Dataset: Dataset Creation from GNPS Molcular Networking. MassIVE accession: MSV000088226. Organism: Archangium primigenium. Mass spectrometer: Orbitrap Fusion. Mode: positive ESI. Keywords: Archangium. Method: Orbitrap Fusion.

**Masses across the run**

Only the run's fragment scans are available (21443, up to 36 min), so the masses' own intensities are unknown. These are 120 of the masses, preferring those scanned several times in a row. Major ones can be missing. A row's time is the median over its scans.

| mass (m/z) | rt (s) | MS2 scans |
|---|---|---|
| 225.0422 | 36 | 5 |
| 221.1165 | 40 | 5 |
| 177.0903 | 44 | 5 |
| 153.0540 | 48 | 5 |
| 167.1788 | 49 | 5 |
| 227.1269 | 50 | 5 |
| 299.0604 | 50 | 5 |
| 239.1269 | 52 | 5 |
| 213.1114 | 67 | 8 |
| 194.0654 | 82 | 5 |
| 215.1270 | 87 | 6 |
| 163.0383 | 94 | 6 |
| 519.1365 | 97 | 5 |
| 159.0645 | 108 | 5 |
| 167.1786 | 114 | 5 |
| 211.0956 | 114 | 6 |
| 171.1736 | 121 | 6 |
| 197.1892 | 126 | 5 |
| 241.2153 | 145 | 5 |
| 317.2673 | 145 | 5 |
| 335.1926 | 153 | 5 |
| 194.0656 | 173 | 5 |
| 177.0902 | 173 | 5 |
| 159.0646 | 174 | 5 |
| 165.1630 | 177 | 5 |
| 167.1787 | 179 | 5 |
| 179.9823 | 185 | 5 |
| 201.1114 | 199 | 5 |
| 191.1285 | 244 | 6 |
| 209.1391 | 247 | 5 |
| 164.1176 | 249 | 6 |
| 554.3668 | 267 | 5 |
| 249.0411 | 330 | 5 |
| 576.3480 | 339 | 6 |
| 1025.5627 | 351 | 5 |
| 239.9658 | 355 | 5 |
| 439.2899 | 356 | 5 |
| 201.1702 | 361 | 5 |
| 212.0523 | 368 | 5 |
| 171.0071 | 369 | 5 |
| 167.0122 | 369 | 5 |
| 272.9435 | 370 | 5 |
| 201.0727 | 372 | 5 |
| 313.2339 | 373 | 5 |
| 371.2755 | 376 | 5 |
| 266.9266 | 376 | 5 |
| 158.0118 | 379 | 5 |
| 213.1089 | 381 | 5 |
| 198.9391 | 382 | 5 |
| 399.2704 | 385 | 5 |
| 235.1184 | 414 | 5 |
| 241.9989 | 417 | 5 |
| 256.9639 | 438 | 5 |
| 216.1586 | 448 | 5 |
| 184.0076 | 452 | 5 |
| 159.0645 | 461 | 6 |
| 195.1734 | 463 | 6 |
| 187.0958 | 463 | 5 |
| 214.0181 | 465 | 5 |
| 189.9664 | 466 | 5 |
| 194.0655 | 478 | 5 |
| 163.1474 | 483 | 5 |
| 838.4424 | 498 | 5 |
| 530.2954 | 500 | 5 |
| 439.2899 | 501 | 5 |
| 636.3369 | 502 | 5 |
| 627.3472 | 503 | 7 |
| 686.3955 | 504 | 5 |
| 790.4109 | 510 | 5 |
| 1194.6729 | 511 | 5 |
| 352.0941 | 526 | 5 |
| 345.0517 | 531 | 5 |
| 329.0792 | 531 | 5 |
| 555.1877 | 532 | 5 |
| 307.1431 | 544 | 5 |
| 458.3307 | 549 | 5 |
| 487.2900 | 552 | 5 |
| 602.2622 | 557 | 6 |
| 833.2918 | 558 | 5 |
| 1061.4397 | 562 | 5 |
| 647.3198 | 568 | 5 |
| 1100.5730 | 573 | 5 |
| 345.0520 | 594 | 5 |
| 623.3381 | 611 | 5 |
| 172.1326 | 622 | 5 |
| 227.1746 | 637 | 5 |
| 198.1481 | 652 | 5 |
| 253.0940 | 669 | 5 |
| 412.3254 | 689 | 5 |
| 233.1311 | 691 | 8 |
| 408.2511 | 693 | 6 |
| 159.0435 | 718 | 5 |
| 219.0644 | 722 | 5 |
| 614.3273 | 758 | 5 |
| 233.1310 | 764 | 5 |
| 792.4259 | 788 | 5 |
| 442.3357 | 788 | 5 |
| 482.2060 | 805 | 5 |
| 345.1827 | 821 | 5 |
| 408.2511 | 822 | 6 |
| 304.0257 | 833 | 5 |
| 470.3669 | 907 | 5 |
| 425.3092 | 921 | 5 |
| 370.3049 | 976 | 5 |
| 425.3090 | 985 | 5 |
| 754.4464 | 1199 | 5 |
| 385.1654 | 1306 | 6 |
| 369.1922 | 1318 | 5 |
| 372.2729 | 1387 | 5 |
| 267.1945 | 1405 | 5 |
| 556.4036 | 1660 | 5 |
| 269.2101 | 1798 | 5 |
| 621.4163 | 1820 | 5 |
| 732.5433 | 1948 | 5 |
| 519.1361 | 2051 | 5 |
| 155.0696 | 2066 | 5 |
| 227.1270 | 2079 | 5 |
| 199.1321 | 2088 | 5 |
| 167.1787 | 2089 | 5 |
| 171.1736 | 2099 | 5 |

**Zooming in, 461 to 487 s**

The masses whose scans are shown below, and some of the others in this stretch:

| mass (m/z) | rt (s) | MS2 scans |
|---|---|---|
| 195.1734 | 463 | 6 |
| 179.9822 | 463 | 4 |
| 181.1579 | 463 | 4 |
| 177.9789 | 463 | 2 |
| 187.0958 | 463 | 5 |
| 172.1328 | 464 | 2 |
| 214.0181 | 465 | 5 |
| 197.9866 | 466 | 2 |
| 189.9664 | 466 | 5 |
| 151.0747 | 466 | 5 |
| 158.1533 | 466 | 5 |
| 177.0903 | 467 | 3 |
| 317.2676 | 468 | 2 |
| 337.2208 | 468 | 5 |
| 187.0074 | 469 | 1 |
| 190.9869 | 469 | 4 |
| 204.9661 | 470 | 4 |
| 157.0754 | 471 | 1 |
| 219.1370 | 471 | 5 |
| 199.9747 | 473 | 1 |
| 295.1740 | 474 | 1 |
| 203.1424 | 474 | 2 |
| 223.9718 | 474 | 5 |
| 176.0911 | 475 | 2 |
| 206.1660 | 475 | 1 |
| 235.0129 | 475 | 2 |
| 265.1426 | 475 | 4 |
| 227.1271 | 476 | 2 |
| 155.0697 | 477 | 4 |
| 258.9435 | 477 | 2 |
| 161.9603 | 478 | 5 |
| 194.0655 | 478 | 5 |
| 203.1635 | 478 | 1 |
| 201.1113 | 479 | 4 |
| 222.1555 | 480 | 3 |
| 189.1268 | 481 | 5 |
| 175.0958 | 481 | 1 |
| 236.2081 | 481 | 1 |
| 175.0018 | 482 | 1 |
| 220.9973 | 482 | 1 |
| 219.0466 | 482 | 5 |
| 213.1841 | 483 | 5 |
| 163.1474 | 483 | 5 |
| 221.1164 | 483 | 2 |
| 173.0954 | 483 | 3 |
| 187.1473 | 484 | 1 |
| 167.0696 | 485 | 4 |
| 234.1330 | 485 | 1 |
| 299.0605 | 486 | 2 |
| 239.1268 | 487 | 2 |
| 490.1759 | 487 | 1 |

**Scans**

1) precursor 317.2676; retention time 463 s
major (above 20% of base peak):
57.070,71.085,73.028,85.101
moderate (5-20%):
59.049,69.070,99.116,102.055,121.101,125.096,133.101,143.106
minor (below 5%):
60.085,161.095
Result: Ion C18H37O4+, likely [M+H]+ of C18H36O4; structure open.
Annotated peaks: 143.106 = C8H15O2+ (C10H22O2 lost); 133.101 = C10H13+; 125.096 = C8H13O+; 121.101 = C9H13+; 99.116 = C7H15+; 85.101 = C6H13+; 73.028 = C3H5O2+; 71.085 = C5H11+; 69.070 = C5H9+; 59.049 = C3H7O+; 57.070 = C4H9+

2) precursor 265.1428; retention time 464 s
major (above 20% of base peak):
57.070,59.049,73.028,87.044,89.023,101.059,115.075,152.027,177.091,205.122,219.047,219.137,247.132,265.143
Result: Composition C15H21O4+; not identified further.
Annotated peaks: 265.143 = C15H21O4+ (precursor); 247.132 = C15H19O3+ (H2O lost); 219.137 = C14H19O2+ (CH2O2 lost); 205.122 = C13H17O2+ (C2H4O2 lost); 177.091 = C11H13O2+ (C4H8O2 lost); 115.075 = C6H11O2+ (C9H10O2 lost); 101.059 = C5H9O2+ (C10H12O2 lost); 89.023 = C3H5O3+ (C12H16O lost); 87.044 = C4H7O2+ (C11H14O2 lost); 73.028 = C3H5O2+ (C12H16O2 lost); 59.049 = C3H7O+; 57.070 = C4H9+

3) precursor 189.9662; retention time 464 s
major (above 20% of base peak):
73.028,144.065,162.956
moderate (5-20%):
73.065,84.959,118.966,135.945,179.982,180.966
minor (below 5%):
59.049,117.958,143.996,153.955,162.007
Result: Likely inorganic or metal-containing ion.

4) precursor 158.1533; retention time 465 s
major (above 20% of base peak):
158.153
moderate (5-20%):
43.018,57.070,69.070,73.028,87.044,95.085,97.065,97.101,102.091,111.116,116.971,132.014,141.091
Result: Ion C9H20NO+, likely [M+H]+ of C9H19NO; structure open.
Annotated peaks: 158.153 = C9H20NO+ (precursor); 111.116 = C8H15+ (CH5NO lost); 102.091 = C5H12NO+ (C4H8 lost); 97.101 = C7H13+ (C2H7NO lost); 95.085 = C7H11+; 69.070 = C5H9+ (C4H11NO lost); 57.070 = C4H9+ (C5H11NO lost); 43.018 = C2H3O+ (C7H17N lost)

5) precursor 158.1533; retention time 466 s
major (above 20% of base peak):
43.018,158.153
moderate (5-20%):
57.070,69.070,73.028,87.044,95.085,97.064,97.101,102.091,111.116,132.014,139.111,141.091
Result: Ion C9H20NO+, likely [M+H]+ of C9H19NO; structure open.
Annotated peaks: 158.153 = C9H20NO+ (precursor); 111.116 = C8H15+ (CH5NO lost); 102.091 = C5H12NO+ (C4H8 lost); 97.101 = C7H13+ (C2H7NO lost); 95.085 = C7H11+; 69.070 = C5H9+ (C4H11NO lost); 57.070 = C4H9+ (C5H11NO lost); 43.018 = C2H3O+ (C7H17N lost)

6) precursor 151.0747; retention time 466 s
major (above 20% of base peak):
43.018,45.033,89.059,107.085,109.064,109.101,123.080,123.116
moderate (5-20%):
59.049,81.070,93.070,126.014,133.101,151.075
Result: Composition C9H11O2+; not identified further.
Annotated peaks: 151.075 = C9H11O2+ (precursor); 123.080 = C8H11O+ (CO lost); 109.064 = C7H9O+ (C2H2O lost); 107.085 = C8H11+ (CO2 lost); 93.070 = C7H9+ (C2H2O2 lost); 81.070 = C6H9+ (C3H2O2 lost); 59.049 = C3H7O+ (C6H4O lost); 45.033 = C2H5O+ (C7H6O lost); 43.018 = C2H3O+ (C7H8O lost)

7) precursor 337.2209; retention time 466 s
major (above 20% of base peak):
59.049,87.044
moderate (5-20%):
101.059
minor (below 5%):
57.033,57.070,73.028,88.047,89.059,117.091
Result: Ion C16H33O7+, likely [M+H]+ of C16H32O7; structure open.
Annotated peaks: 117.091 = C6H13O2+; 101.059 = C5H9O2+; 87.044 = C4H7O2+; 59.049 = C3H7O+

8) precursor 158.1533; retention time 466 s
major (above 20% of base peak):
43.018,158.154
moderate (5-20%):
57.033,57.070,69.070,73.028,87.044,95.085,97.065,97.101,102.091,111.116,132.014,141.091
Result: Ion C9H20NO+, likely [M+H]+ of C9H19NO; structure open.
Annotated peaks: 158.154 = C9H20NO+ (precursor); 111.116 = C8H15+ (CH5NO lost); 102.091 = C5H12NO+ (C4H8 lost); 97.101 = C7H13+ (C2H7NO lost); 95.085 = C7H11+; 69.070 = C5H9+ (C4H11NO lost); 57.070 = C4H9+ (C5H11NO lost); 57.033 = C3H5O+ (C6H15N lost); 43.018 = C2H3O+ (C7H17N lost)

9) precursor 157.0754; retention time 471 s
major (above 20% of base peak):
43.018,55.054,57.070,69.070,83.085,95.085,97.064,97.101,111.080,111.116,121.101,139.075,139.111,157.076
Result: Low-mass fragments fit 55.054 C4H7+. No formula scored well. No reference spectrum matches.

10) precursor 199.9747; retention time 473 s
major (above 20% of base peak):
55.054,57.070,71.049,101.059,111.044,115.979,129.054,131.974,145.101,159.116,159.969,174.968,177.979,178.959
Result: Likely inorganic or metal-containing ion.

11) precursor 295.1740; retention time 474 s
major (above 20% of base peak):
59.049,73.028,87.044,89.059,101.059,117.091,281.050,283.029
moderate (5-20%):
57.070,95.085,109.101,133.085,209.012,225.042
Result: Ion C13H27O7+, likely [M+H]+ of C13H26O7; structure open.
Annotated peaks: 133.085 = C6H13O3+ (C7H14O4 lost); 117.091 = C6H13O2+ (C7H14O5 lost); 109.101 = C8H13+; 101.059 = C5H9O2+ (C8H18O5 lost); 95.085 = C7H11+; 89.059 = C4H9O2+; 87.044 = C4H7O2+; 73.028 = C3H5O2+; 59.049 = C3H7O+; 57.070 = C4H9+

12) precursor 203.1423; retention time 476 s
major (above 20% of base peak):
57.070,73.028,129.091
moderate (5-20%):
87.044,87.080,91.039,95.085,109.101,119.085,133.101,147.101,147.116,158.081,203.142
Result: Composition C14H19O+; not identified further. Some main peaks are unassigned, so the spectrum may be mixed.

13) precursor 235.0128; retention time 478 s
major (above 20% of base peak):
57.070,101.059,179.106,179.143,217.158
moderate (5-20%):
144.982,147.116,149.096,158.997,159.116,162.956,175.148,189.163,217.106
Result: No formula scored well. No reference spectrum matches.

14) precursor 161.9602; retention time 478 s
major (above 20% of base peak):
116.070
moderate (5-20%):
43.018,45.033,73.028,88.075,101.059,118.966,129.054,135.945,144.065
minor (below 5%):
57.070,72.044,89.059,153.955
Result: No formula scored well. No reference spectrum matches.

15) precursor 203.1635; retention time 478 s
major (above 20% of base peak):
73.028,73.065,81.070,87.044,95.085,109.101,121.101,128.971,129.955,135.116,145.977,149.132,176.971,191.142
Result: Ion formula probably C11H23O3+. This spectrum alone may not be enough to confirm it.
Annotated peaks: 149.132 = C11H17+ (3 H2O lost); 135.116 = C10H15+; 121.101 = C9H13+; 109.101 = C8H13+; 95.085 = C7H11+; 87.044 = C4H7O2+ (C7H16O lost); 81.070 = C6H9+; 73.065 = C4H9O+ (C7H14O2 lost); 73.028 = C3H5O2+ (C8H18O lost)

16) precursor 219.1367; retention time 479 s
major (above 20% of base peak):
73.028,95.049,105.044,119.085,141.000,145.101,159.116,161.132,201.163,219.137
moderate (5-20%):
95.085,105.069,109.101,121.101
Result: Ion C14H19O2+, likely [M+H]+ of C14H18O2; structure open.
Annotated peaks: 219.137 = C14H19O2+ (precursor); 161.132 = C12H17+ (C2H2O2 lost); 159.116 = C12H15+ (C2H4O2 lost); 145.101 = C11H13+ (C3H6O2 lost); 121.101 = C9H13+ (C5H6O2 lost); 119.085 = C9H11+ (C5H8O2 lost); 109.101 = C8H13+ (C6H6O2 lost); 105.069 = C8H9+ (C6H10O2 lost); 95.085 = C7H11+ (C7H8O2 lost); 95.049 = C6H7O+ (C8H12O lost); 73.028 = C3H5O2+ (C11H14 lost)

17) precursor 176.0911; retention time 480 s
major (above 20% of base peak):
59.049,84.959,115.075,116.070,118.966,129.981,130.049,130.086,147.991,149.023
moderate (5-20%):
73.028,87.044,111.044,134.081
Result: Ion C7H14NO4+, likely [M+H]+ of C7H13NO4; structure open.

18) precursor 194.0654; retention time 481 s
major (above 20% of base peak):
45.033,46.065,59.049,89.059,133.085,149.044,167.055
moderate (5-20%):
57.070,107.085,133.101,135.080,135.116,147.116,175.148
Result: Reads as magnesium adduct ion (MgC8H12NO3+).

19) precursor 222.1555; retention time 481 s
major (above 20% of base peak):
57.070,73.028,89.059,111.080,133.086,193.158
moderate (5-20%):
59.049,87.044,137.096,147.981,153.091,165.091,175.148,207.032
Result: Low-mass fragments fit 111.080 C7H11O+, 59.049 C3H7O+, 57.070 C4H9+. No formula scored well. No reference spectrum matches.

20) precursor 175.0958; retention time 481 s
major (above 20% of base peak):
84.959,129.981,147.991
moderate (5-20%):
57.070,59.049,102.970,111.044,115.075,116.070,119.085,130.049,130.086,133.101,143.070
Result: Ion formula probably C8H15O4+. Some main peaks are unassigned, so the spectrum may be mixed.

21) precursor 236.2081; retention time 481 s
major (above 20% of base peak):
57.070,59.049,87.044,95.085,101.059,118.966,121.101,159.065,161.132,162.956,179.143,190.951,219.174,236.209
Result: Low-mass fragments fit 57.070 C4H9+. No formula scored well. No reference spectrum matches.

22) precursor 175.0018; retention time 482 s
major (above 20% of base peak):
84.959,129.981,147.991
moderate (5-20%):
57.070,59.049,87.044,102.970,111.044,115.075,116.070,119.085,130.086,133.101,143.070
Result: Reads as calcium adduct ion (CaC3H7N2O4+).

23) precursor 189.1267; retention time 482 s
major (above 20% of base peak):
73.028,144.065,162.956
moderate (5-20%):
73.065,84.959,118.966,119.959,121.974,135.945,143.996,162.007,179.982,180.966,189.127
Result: Ion formula probably C13H17O+. Another ion of the same compound would help confirm this. Some main peaks are unassigned, so the spectrum may be mixed.

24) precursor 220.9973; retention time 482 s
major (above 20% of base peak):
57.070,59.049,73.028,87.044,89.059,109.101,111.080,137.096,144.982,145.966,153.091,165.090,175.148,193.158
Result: Losses from the precursor: C2H5NO2 to 145.966. Low-mass fragments fit 73.028 C3H5O2+. No formula scored well. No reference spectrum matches.

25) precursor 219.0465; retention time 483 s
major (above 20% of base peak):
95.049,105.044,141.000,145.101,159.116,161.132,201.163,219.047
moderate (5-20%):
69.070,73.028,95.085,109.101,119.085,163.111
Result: Diphenylsulfone, O=S(=O)(c1ccccc1)c1ccccc1; C12H10O2S, [M+H]+. No standard was run.

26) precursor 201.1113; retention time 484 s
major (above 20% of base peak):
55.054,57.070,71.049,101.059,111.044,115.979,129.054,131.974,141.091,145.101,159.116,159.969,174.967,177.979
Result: Composition C10H17O4+; not identified further.
Annotated peaks: 141.091 = C8H13O2+ (C2H4O2 lost); 129.054 = C6H9O3+ (C4H8O lost); 111.044 = C6H7O2+ (C4H10O2 lost); 101.059 = C5H9O2+ (C5H8O2 lost); 71.049 = C4H7O+ (C6H10O3 lost); 57.070 = C4H9+ (C6H8O4 lost); 55.054 = C4H7+ (C6H10O4 lost)

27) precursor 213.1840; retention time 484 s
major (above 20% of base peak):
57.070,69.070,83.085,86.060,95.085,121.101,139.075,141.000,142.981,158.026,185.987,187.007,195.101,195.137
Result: Ion C13H25O2+, likely [M+H]+ of C13H24O2; structure open. Some main peaks are unassigned, so the spectrum may be mixed.

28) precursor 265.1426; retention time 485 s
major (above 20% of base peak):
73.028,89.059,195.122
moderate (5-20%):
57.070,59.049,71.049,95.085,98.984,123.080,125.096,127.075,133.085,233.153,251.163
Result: Composition C15H21O4+; not identified further.
Annotated peaks: 127.075 = C7H11O2+ (C8H10O2 lost); 125.096 = C8H13O+ (C7H8O3 lost); 123.080 = C8H11O+ (C7H10O3 lost); 95.085 = C7H11+ (C8H10O4 lost); 73.028 = C3H5O2+ (C12H16O2 lost); 71.049 = C4H7O+ (C11H14O3 lost); 59.049 = C3H7O+; 57.070 = C4H9+

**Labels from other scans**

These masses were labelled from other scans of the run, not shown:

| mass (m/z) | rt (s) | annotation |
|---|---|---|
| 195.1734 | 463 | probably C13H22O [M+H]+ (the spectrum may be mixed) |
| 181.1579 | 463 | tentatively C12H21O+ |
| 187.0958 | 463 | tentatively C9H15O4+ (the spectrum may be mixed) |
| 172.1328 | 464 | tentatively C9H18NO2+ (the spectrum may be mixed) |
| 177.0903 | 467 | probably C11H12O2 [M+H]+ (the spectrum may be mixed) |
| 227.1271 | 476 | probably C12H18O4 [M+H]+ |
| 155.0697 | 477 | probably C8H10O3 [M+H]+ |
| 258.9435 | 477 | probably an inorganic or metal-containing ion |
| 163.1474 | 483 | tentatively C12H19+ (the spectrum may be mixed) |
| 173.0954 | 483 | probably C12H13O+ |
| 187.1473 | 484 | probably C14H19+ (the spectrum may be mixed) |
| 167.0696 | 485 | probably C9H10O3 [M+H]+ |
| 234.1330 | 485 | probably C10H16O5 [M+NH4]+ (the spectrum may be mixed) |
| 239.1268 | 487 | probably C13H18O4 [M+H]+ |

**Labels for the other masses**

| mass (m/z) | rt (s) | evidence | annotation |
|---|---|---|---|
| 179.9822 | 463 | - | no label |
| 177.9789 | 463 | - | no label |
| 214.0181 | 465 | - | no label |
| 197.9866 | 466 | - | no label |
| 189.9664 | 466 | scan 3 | probably an inorganic or metal-containing ion |
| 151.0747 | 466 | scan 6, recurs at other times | C9H11O2+ (perhaps background, or a peak's tail) |
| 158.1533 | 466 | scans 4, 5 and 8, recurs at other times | probably C9H19NO [M+H]+ (perhaps background, or a peak's tail) |
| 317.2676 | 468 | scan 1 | probably C18H36O4 [M+H]+ |
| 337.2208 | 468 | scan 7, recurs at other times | probably C16H32O7 [M+H]+ (perhaps background, or a peak's tail) |
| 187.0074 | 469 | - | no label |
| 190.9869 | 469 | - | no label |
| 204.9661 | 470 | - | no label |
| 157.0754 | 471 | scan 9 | no label |
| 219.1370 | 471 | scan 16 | probably C14H18O2 [M+H]+ |
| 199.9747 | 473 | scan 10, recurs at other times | probably an inorganic or metal-containing ion (perhaps background, or a peak's tail) |
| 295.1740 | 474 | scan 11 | probably C13H26O7 [M+H]+ |
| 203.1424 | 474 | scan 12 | probably C14H19O+ (the spectrum may be mixed) |
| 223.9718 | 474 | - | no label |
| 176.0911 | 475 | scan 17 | probably C7H13NO4 [M+H]+ |
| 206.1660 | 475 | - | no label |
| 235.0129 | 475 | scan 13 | no label |
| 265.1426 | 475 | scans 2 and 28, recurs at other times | C15H21O4+ (perhaps background, or a peak's tail) |
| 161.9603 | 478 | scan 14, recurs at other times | no label (perhaps background, or a peak's tail) |
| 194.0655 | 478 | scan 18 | probably a magnesium adduct ion |
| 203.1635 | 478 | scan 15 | tentatively C11H23O3+ |
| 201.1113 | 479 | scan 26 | C10H17O4+ |
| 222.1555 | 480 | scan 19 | no label |
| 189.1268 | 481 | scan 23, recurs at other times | tentatively C13H17O+ (the spectrum may be mixed) (perhaps background, or a peak's tail) |
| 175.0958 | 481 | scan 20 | tentatively C8H15O4+ (the spectrum may be mixed) |
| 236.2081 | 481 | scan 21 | no label |
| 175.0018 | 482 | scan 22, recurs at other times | probably a calcium adduct ion (perhaps background, or a peak's tail) |
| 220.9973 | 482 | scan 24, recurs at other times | no label (perhaps background, or a peak's tail) |
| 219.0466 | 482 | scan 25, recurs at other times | likely Diphenylsulfone, C12H10O2S [M+H]+, usually a lab contaminant (perhaps background, or a peak's tail) |
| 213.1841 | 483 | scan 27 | probably C13H24O2 [M+H]+ (the spectrum may be mixed) |
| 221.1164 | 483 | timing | probably [M+H-H2O]+ of the molecule that gives 239.1268 (C13H18O4) |
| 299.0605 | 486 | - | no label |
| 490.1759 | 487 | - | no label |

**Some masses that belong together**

- At 487 s, 2 masses probably come from one molecule, C13H18O4: 239.1268 [M+H]+ and 221.1164 [M+H-H2O]+.